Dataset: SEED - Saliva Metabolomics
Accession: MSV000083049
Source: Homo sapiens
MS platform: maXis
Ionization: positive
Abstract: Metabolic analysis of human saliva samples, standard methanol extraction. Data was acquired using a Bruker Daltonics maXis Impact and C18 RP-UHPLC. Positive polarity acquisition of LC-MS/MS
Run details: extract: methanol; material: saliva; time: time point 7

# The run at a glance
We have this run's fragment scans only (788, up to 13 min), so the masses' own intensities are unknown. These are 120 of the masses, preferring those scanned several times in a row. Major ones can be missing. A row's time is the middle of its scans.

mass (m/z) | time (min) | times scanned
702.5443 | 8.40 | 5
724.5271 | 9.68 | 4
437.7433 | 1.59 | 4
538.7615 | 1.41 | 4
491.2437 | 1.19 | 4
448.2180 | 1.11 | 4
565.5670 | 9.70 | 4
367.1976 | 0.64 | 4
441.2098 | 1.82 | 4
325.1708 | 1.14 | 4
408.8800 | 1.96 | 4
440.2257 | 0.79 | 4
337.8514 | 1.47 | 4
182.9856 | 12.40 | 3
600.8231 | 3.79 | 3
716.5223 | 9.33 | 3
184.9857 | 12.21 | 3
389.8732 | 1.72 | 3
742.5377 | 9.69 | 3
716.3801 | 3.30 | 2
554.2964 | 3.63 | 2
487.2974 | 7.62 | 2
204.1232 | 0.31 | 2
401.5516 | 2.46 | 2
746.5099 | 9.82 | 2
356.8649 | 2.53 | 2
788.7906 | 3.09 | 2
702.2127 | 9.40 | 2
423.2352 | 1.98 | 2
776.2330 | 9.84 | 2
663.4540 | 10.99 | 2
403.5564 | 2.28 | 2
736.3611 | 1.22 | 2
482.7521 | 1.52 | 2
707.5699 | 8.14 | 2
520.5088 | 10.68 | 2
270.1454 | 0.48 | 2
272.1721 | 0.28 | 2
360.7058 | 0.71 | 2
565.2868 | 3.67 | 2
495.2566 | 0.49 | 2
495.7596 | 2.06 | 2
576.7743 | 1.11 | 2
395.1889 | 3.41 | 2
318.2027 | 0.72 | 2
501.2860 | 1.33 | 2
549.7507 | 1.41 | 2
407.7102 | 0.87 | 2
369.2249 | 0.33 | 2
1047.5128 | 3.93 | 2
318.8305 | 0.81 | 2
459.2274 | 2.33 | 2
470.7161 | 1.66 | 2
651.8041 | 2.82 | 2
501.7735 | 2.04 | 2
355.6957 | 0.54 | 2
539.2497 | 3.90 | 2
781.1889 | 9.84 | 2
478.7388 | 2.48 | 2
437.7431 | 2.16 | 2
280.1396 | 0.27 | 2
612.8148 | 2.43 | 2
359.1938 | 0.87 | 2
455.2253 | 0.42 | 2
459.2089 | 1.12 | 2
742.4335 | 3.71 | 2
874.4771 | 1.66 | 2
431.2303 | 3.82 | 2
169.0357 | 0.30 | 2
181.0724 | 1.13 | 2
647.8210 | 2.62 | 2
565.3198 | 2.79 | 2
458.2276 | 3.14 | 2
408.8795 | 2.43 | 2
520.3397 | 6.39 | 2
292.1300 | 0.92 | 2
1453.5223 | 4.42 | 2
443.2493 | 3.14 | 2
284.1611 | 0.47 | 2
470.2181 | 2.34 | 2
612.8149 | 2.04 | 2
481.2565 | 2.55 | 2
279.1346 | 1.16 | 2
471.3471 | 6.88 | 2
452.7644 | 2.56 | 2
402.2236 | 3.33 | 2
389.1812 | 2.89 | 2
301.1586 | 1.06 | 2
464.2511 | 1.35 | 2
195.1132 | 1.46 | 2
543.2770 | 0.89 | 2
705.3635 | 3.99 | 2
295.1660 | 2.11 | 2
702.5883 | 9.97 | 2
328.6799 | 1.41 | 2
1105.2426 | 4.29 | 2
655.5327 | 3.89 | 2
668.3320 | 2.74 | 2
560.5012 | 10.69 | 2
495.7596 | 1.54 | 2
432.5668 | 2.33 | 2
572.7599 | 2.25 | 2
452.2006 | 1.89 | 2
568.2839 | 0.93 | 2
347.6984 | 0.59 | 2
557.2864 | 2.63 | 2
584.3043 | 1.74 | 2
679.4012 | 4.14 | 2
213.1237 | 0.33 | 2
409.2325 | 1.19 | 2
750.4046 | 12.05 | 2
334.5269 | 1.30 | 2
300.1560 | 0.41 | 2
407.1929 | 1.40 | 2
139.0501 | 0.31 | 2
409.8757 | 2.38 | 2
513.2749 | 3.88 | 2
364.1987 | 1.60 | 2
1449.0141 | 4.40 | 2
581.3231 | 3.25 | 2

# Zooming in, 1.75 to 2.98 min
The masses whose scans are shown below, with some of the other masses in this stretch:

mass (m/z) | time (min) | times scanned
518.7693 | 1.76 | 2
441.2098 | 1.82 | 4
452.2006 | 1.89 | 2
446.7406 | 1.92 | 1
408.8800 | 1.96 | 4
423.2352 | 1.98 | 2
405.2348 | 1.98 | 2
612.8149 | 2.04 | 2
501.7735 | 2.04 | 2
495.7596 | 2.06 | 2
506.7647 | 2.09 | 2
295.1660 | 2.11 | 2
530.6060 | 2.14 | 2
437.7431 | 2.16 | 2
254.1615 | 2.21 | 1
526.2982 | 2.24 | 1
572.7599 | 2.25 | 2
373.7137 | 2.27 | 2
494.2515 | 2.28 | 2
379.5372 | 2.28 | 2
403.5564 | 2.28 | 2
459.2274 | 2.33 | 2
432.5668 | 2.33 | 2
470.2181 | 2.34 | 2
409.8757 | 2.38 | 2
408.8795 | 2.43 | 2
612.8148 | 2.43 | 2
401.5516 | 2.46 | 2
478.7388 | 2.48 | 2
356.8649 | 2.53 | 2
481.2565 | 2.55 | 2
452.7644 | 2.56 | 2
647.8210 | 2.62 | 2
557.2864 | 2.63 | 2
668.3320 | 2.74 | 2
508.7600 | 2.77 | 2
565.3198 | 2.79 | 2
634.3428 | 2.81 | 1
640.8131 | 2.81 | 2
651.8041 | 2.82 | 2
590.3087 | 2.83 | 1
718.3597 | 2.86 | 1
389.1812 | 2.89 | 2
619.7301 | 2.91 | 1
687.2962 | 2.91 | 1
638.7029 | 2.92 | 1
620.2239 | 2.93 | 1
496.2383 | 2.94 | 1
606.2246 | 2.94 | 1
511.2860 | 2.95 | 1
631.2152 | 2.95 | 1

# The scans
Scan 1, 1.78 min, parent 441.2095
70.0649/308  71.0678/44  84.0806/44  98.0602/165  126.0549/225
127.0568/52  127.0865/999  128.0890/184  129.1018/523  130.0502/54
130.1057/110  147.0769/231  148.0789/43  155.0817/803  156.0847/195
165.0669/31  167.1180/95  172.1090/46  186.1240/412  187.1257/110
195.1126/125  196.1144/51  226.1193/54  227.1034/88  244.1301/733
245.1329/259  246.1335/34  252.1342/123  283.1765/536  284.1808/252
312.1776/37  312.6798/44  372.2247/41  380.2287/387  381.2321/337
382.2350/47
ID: C18H29N6O7+; most likely C18H28N6O7 as [M+H]+. No structure assigned.
Annotated peaks:
  70.0649: C4H8N+
  84.0806: C5H10N+
  98.0602: C5H8NO+
  126.0549: C6H8NO2+
  127.0865: C6H11N2O+
  129.1018: C6H13N2O+
  130.0502: C5H8NO3+
  147.0769: C5H11N2O3+
  167.1180: C9H15N2O+
  172.1090: C7H14N3O2+
  186.1240: C8H16N3O2+
  195.1126: C10H15N2O2+
  226.1193: C10H16N3O3+
  244.1301: C10H18N3O4+ loss of C8H11N3O3
  252.1342: C12H18N3O3+ loss of C6H11N3O4
Structure candidates for C18H28N6O7 [M+H]+, most likely first:
  NC(=O)CCC(NC(=O)C1CCCN1C(=O)C1CCCN1C(=O)CNC(N)=O)C(=O)O (in silico): 0.17
  something else: 0.83

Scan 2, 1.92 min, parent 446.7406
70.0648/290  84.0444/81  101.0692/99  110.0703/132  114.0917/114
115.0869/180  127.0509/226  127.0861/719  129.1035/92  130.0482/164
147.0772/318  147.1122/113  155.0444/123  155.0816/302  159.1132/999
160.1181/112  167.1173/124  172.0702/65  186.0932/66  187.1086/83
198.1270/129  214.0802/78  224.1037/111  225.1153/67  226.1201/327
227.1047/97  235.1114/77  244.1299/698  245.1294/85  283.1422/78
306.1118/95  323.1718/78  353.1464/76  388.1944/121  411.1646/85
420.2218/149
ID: Low-mass fragments fit 155.0444 C6H7N2O3+, 147.1122 C6H15N2O2+, 115.0869 C5H11N2O+, 114.0917 C6H12NO+, 84.0444 C4H6NO+, 70.0648 C4H8N+. Commonly read as 70.0648 (proline immonium), though other structures fit. No confident formula. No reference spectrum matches.

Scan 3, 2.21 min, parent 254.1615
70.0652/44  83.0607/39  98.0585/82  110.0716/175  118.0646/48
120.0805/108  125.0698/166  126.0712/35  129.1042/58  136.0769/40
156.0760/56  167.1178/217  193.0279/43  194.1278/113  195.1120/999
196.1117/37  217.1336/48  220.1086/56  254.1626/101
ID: C11H20N5O2+; most likely C11H19N5O2 as [M+H]+. No structure assigned.
Annotated peaks:
  70.0652: C4H8N+ loss of C7H12N4O2
  110.0716: C5H8N3+ loss of C6H12N2O2
  118.0646: C8H8N+ loss of C3H12N4O2
  120.0805: C8H10N+ loss of C3H10N4O2
  156.0760: C6H10N3O2+ loss of C5H10N2
  167.1178: C9H15N2O+ loss of C2H5N3O
  194.1278: C10H16N3O+ loss of CH4N2O
  195.1120: C10H15N2O2+ loss of CH5N3
  254.1626: C11H20N5O2+ (precursor)
Structure candidates for C11H19N5O2 [M+H]+, most likely first:
  Verpacamide A, NC(N)=NCCCC1NC(=O)C2CCCN2C1=O: 0.34
  something else: 0.66

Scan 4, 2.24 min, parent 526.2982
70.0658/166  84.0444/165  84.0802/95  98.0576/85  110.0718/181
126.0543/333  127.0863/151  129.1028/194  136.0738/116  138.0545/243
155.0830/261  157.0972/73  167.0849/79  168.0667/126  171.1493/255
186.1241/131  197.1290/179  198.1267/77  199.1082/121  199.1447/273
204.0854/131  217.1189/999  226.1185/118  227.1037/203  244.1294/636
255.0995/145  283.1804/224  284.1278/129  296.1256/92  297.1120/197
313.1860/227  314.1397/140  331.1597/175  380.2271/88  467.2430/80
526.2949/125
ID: Tentative composition C23H40N7O7+. A better scan would help confirm this.
Annotated peaks:
  70.0658: C4H8N+
  84.0444: C4H6NO+
  84.0802: C5H10N+
  110.0718: C5H8N3+
  126.0543: C6H8NO2+
  127.0863: C6H11N2O+
  129.1028: C6H13N2O+
  138.0545: C7H8NO2+
  157.0972: C7H13N2O2+
  167.0849: C13H11+
  171.1493: C9H19N2O+
  186.1241: C8H16N3O2+
  197.1290: C10H17N2O2+
  198.1267: C14H16N+
  199.1082: C9H15N2O3+
  199.1447: C10H19N2O2+
  226.1185: C10H16N3O3+
  255.0995: C12H11N6O+
  283.1804: C18H23N2O+
  284.1278: C17H18NO3+
  313.1860: C14H25N4O4+
  526.2949: C23H40N7O7+ (precursor)
Structure candidates for C23H39N7O7 [M+H]+, most likely first:
  NCCCCC(N)C(=O)NCC(=O)N1CCCC1C(=O)N1CCCC1C(=O)NC(CCC(N)=O)C(=O)O (in silico): 0.07
  NCCCCC(NC(=O)C1CCCN1C(=O)CN)C(=O)N1CCCC1C(=O)NC(CCC(N)=O)C(=O)O (in silico): 0.03
  something else: 0.90

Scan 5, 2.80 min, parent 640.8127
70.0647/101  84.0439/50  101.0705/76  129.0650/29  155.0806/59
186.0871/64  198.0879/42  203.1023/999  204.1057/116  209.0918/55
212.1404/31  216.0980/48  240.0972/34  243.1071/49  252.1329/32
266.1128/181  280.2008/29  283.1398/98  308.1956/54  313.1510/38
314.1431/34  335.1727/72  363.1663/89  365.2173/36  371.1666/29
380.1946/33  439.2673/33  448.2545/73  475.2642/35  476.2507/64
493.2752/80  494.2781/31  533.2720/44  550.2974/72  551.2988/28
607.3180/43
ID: Low-mass fragments fit 101.0705 C4H9N2O+, 84.0439 C4H6NO+, 70.0647 C4H8N+. No confident formula. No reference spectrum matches.

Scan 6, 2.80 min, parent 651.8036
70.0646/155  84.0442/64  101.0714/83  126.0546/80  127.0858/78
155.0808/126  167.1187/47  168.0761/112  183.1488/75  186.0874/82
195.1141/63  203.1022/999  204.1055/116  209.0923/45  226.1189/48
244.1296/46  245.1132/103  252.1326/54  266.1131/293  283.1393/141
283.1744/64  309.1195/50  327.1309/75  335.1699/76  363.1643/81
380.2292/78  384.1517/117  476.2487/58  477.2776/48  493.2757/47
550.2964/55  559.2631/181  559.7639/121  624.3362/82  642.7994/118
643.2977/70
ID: Low-mass fragments fit 168.0761 C7H10N3O2+, 101.0714 C4H9N2O+, 84.0442 C4H6NO+, 70.0646 C4H8N+. Commonly read as 70.0646 (proline immonium), though other structures fit. No confident formula. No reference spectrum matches.

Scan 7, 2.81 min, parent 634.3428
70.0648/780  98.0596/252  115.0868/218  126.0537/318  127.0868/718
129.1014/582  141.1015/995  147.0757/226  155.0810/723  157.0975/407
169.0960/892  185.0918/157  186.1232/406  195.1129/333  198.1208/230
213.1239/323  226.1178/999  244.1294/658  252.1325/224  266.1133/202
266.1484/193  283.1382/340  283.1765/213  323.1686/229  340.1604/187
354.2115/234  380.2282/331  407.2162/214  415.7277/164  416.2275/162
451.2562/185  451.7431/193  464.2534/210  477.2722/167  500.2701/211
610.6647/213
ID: Low-mass fragments fit 147.0757 C5H11N2O3+, 127.0868 C6H11N2O+, 115.0868 C5H11N2O+, 70.0648 C4H8N+. Commonly read as 70.0648 (proline immonium), though other structures fit. No confident formula. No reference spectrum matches.

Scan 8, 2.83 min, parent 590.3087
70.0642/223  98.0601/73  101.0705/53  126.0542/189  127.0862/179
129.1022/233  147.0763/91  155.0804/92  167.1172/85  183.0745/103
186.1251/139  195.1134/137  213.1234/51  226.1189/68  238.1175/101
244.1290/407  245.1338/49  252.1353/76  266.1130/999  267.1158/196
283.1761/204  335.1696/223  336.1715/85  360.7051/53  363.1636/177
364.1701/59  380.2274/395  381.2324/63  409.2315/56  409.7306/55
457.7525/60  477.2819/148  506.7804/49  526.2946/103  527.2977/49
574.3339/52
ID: Low-mass fragments fit 147.0763 C5H11N2O3+, 101.0705 C4H9N2O+. No confident formula. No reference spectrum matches.

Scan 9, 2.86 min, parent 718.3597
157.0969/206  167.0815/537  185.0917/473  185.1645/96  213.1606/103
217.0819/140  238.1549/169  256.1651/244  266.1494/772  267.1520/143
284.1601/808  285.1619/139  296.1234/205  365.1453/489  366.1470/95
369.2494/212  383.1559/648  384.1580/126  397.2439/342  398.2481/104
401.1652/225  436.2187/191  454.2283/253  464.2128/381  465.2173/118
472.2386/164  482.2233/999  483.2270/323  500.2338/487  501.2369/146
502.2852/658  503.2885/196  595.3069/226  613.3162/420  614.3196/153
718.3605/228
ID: C30H52N7O13+; most likely C30H51N7O13 as [M+H]+. No structure assigned.
Annotated peaks:
  157.0969: C7H13N2O2+
  167.0815: C8H11N2O2+
  185.0917: C8H13N2O3+
  185.1645: C10H21N2O+
  213.1606: C11H21N2O2+
  217.0819: C8H13N2O5+
  238.1549: C12H20N3O2+
  256.1651: C12H22N3O3+
  266.1494: C13H20N3O3+
  284.1601: C13H22N3O4+
  296.1234: C13H18N3O5+
  718.3605: C30H52N7O13+ (precursor)

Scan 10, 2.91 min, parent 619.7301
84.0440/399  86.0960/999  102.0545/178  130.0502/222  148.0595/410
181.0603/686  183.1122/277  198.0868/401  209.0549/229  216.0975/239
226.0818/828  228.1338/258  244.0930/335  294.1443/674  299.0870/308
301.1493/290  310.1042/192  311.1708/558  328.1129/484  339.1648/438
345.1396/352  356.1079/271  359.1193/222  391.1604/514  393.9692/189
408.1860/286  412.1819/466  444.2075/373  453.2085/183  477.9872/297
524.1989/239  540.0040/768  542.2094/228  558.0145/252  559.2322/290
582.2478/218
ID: Low-mass fragments fit 130.0502 C5H8NO3+, 102.0545 C4H8NO2+, 86.0960 C5H12N+, 84.0440 C4H6NO+. Commonly read as 86.0960 (leucine or isoleucine immonium), 84.0440 (glutamate or glutamine fragment), though other structures fit. No confident formula. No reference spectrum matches.

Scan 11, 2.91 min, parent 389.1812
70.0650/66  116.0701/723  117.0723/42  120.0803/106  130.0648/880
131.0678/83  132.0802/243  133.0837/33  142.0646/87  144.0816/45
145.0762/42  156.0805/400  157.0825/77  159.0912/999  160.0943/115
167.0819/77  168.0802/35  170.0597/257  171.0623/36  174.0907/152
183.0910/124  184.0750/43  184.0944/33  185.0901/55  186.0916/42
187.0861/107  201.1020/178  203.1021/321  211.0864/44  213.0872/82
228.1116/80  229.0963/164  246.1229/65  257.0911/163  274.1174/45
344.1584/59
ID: Likely NC(Cc1c[nH]c2ccccc12)C(=O)NC(CO)C(=O)N1CCCC1C(=O)O or a close isomer (C19H24N4O5, [M+H]+).
Annotated peaks:
  70.0650: C4H8N+
  116.0701: C5H10NO2+
  120.0803: C8H10N+
  130.0648: C9H8N+
  132.0802: C9H10N+
  142.0646: C10H8N+
  144.0816: C10H10N+
  145.0762: C9H9N2+
  156.0805: C11H10N+
  159.0912: C10H11N2+
  167.0819: C8H11N2O2+
  170.0597: C11H8NO+
  174.0907: C11H12NO+
  183.0910: C12H11N2+
  184.0750: C12H10NO+
  186.0916: C12H12NO+
  187.0861: C11H11N2O+
  201.1020: C12H13N2O+ loss of C7H12N2O4
  203.1021: C8H15N2O4+ loss of C11H10N2O
  211.0864: C13H11N2O+ loss of C6H14N2O4
  213.0872: C9H13N2O4+ loss of C10H12N2O
  229.0963: C13H13N2O2+ loss of C6H12N2O3
  246.1229: C13H16N3O2+ loss of C6H9NO3
  257.0911: C14H13N2O3+ loss of C5H12N2O2
  274.1174: C14H16N3O3+ loss of C5H9NO2

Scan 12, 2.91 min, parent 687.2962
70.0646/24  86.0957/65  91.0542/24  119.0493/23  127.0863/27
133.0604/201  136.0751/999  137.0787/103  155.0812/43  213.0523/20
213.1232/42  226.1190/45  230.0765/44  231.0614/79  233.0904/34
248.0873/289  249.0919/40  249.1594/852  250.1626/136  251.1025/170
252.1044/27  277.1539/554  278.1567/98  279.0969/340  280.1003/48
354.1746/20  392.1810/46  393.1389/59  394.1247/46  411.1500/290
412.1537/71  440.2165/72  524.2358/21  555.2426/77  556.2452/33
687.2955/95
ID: C32H43N6O11+; most likely C32H42N6O11 as [M+H]+. No structure assigned.
Annotated peaks:
  86.0957: C5H12N+
  133.0604: C4H9N2O3+
  136.0751: C8H10NO+
  213.1232: C10H17N2O3+
  226.1190: C10H16N3O3+
  230.0765: C8H12N3O5+
  248.0873: C8H14N3O6+
  249.1594: C14H21N2O2+
  251.1025: C12H15N2O4+
  277.1539: C15H21N2O3+
  279.0969: C13H15N2O5+
  392.1810: C19H26N3O6+
  394.1247: C17H20N3O8+
  411.1500: C17H23N4O8+
  687.2955: C32H43N6O11+ (precursor)

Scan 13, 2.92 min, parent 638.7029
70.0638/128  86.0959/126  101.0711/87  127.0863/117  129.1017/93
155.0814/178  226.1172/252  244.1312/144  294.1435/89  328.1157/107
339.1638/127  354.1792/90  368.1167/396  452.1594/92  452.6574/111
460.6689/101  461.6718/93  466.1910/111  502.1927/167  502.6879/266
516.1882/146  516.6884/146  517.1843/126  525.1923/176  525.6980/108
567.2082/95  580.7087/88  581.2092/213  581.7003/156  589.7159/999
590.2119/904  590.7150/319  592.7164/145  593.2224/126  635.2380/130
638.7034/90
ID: Low-mass fragments fit 101.0711 C4H9N2O+, 86.0959 C5H12N+. No confident formula. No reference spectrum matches.

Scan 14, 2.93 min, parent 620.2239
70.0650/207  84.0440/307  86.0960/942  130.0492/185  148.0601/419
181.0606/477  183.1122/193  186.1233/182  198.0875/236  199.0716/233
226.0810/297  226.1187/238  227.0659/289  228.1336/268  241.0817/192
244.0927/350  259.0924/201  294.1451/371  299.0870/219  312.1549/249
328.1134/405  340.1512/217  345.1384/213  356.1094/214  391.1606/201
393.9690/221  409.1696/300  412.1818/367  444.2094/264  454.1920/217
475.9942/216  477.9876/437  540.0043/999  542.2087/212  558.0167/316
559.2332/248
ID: Low-mass fragments fit 130.0492 C5H8NO3+, 86.0960 C5H12N+, 84.0440 C4H6NO+, 70.0650 C4H8N+. Commonly read as 86.0960 (leucine or isoleucine immonium), 84.0440 (glutamate or glutamine fragment), 70.0650 (proline immonium), though other structures fit. No confident formula. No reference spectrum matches.

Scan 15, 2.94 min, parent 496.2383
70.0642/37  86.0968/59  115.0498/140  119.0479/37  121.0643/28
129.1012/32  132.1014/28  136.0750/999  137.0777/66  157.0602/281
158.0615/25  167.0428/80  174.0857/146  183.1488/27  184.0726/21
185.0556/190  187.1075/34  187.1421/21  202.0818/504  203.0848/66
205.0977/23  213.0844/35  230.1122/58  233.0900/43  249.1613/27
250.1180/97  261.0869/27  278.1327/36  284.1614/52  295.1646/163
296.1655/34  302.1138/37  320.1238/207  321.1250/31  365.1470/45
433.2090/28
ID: Tentative composition C22H34N5O8+. A better scan would help confirm this.
Annotated peaks:
  86.0968: C5H12N+
  115.0498: C4H7N2O2+
  136.0750: C8H10NO+
  157.0602: C6H9N2O3+
  185.0556: C7H9N2O4+
  202.0818: C7H12N3O4+
  250.1180: C12H16N3O3+
  284.1614: C13H22N3O4+
  295.1646: C15H23N2O4+
  320.1238: C15H18N3O5+ loss of C7H16N2O3

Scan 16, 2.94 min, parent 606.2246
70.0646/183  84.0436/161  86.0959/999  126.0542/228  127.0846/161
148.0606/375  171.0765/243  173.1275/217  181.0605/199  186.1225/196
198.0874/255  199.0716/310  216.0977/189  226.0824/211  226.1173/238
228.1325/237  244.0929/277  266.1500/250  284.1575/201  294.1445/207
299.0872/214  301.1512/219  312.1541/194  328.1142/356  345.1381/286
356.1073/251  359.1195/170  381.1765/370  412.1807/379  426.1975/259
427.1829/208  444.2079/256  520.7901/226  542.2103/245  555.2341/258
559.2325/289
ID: Mass differences fit CH2O2 + H2O to 542.2103. Low-mass fragments fit 171.0765 C7H11N2O3+, 86.0959 C5H12N+, 84.0436 C4H6NO+, 70.0646 C4H8N+. Commonly read as 86.0959 (leucine or isoleucine immonium), 84.0436 (glutamate or glutamine fragment), 70.0646 (proline immonium), though other structures fit. No confident formula. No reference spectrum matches.

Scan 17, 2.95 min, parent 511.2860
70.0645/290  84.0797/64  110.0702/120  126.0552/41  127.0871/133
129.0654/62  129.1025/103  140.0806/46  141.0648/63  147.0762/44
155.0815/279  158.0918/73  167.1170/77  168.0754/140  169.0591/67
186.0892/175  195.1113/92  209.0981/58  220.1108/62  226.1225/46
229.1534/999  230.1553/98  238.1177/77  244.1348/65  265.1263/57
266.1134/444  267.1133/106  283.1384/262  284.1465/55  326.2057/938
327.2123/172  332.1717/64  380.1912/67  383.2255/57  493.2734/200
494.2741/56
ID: C23H39N6O7+; most likely C23H38N6O7 as [M+H]+. No structure assigned.
Annotated peaks:
  70.0645: C4H8N+
  126.0552: C6H8NO2+
  127.0871: C6H11N2O+
  129.0654: C5H9N2O2+
  129.1025: C6H13N2O+
  147.0762: C5H11N2O3+
  158.0918: C6H12N3O2+
  226.1225: C15H16NO+
  238.1177: C11H16N3O3+
  265.1263: C7H17N6O5+
  266.1134: C12H16N3O4+
  267.1133: C16H15N2O2+
  284.1465: C9H22N3O7+
  380.1912: C17H26N5O5+ loss of C6H13NO2
  383.2255: C13H31N6O7+ loss of C10H8

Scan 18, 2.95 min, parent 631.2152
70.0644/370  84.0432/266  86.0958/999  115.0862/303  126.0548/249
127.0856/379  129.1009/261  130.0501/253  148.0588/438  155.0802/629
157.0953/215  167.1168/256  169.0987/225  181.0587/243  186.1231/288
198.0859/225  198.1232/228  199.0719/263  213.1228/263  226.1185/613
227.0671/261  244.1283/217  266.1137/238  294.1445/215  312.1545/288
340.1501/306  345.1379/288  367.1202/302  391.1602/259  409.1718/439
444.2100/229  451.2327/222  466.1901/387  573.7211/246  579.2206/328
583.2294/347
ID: Low-mass fragments fit 130.0501 C5H8NO3+, 115.0862 C5H11N2O+, 86.0958 C5H12N+, 70.0644 C4H8N+. Commonly read as 86.0958 (leucine or isoleucine immonium), 70.0644 (proline immonium), though other structures fit. No confident formula. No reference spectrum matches.

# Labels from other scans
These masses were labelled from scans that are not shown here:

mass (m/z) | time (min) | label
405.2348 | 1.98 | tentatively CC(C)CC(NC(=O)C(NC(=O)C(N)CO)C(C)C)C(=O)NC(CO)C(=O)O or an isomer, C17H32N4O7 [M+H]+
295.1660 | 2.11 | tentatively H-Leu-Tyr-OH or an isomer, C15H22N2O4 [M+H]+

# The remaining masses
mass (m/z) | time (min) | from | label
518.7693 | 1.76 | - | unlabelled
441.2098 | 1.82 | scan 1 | probably C18H28N6O7 [M+H]+
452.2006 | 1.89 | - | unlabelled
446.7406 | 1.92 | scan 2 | unlabelled
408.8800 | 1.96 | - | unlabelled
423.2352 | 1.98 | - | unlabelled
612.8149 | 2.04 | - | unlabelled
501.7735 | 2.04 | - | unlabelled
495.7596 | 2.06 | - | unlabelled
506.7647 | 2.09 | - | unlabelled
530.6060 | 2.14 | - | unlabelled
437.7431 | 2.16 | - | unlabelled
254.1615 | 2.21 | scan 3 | probably C11H19N5O2 [M+H]+
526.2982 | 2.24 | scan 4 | tentatively C23H40N7O7+
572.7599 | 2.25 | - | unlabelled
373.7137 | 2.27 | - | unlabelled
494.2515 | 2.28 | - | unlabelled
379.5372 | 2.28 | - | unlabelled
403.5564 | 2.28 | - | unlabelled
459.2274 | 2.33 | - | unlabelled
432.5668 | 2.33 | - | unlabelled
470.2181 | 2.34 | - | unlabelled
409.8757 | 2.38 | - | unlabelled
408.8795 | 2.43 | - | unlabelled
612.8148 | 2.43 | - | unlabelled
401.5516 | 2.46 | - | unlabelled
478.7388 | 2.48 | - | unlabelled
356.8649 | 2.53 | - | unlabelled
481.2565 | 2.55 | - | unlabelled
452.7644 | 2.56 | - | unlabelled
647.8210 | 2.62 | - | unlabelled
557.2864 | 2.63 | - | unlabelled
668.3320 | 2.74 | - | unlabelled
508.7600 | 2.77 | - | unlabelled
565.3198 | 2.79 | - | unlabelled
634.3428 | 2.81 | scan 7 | unlabelled
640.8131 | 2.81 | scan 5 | unlabelled
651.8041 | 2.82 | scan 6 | unlabelled
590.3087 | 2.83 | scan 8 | unlabelled
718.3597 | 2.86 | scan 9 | probably C30H51N7O13 [M+H]+
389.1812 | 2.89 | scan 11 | likely NC(Cc1c[nH]c2ccccc12)C(=O)NC(CO)C(=O)N1CCCC1C(=O)O or an isomer, C19H24N4O5 [M+H]+
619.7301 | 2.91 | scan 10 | unlabelled
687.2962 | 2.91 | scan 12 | probably C32H42N6O11 [M+H]+
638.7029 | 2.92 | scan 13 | unlabelled
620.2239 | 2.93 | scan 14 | unlabelled
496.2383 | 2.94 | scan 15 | tentatively C22H34N5O8+
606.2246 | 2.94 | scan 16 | unlabelled
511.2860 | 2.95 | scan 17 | probably C23H38N6O7 [M+H]+
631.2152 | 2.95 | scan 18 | unlabelled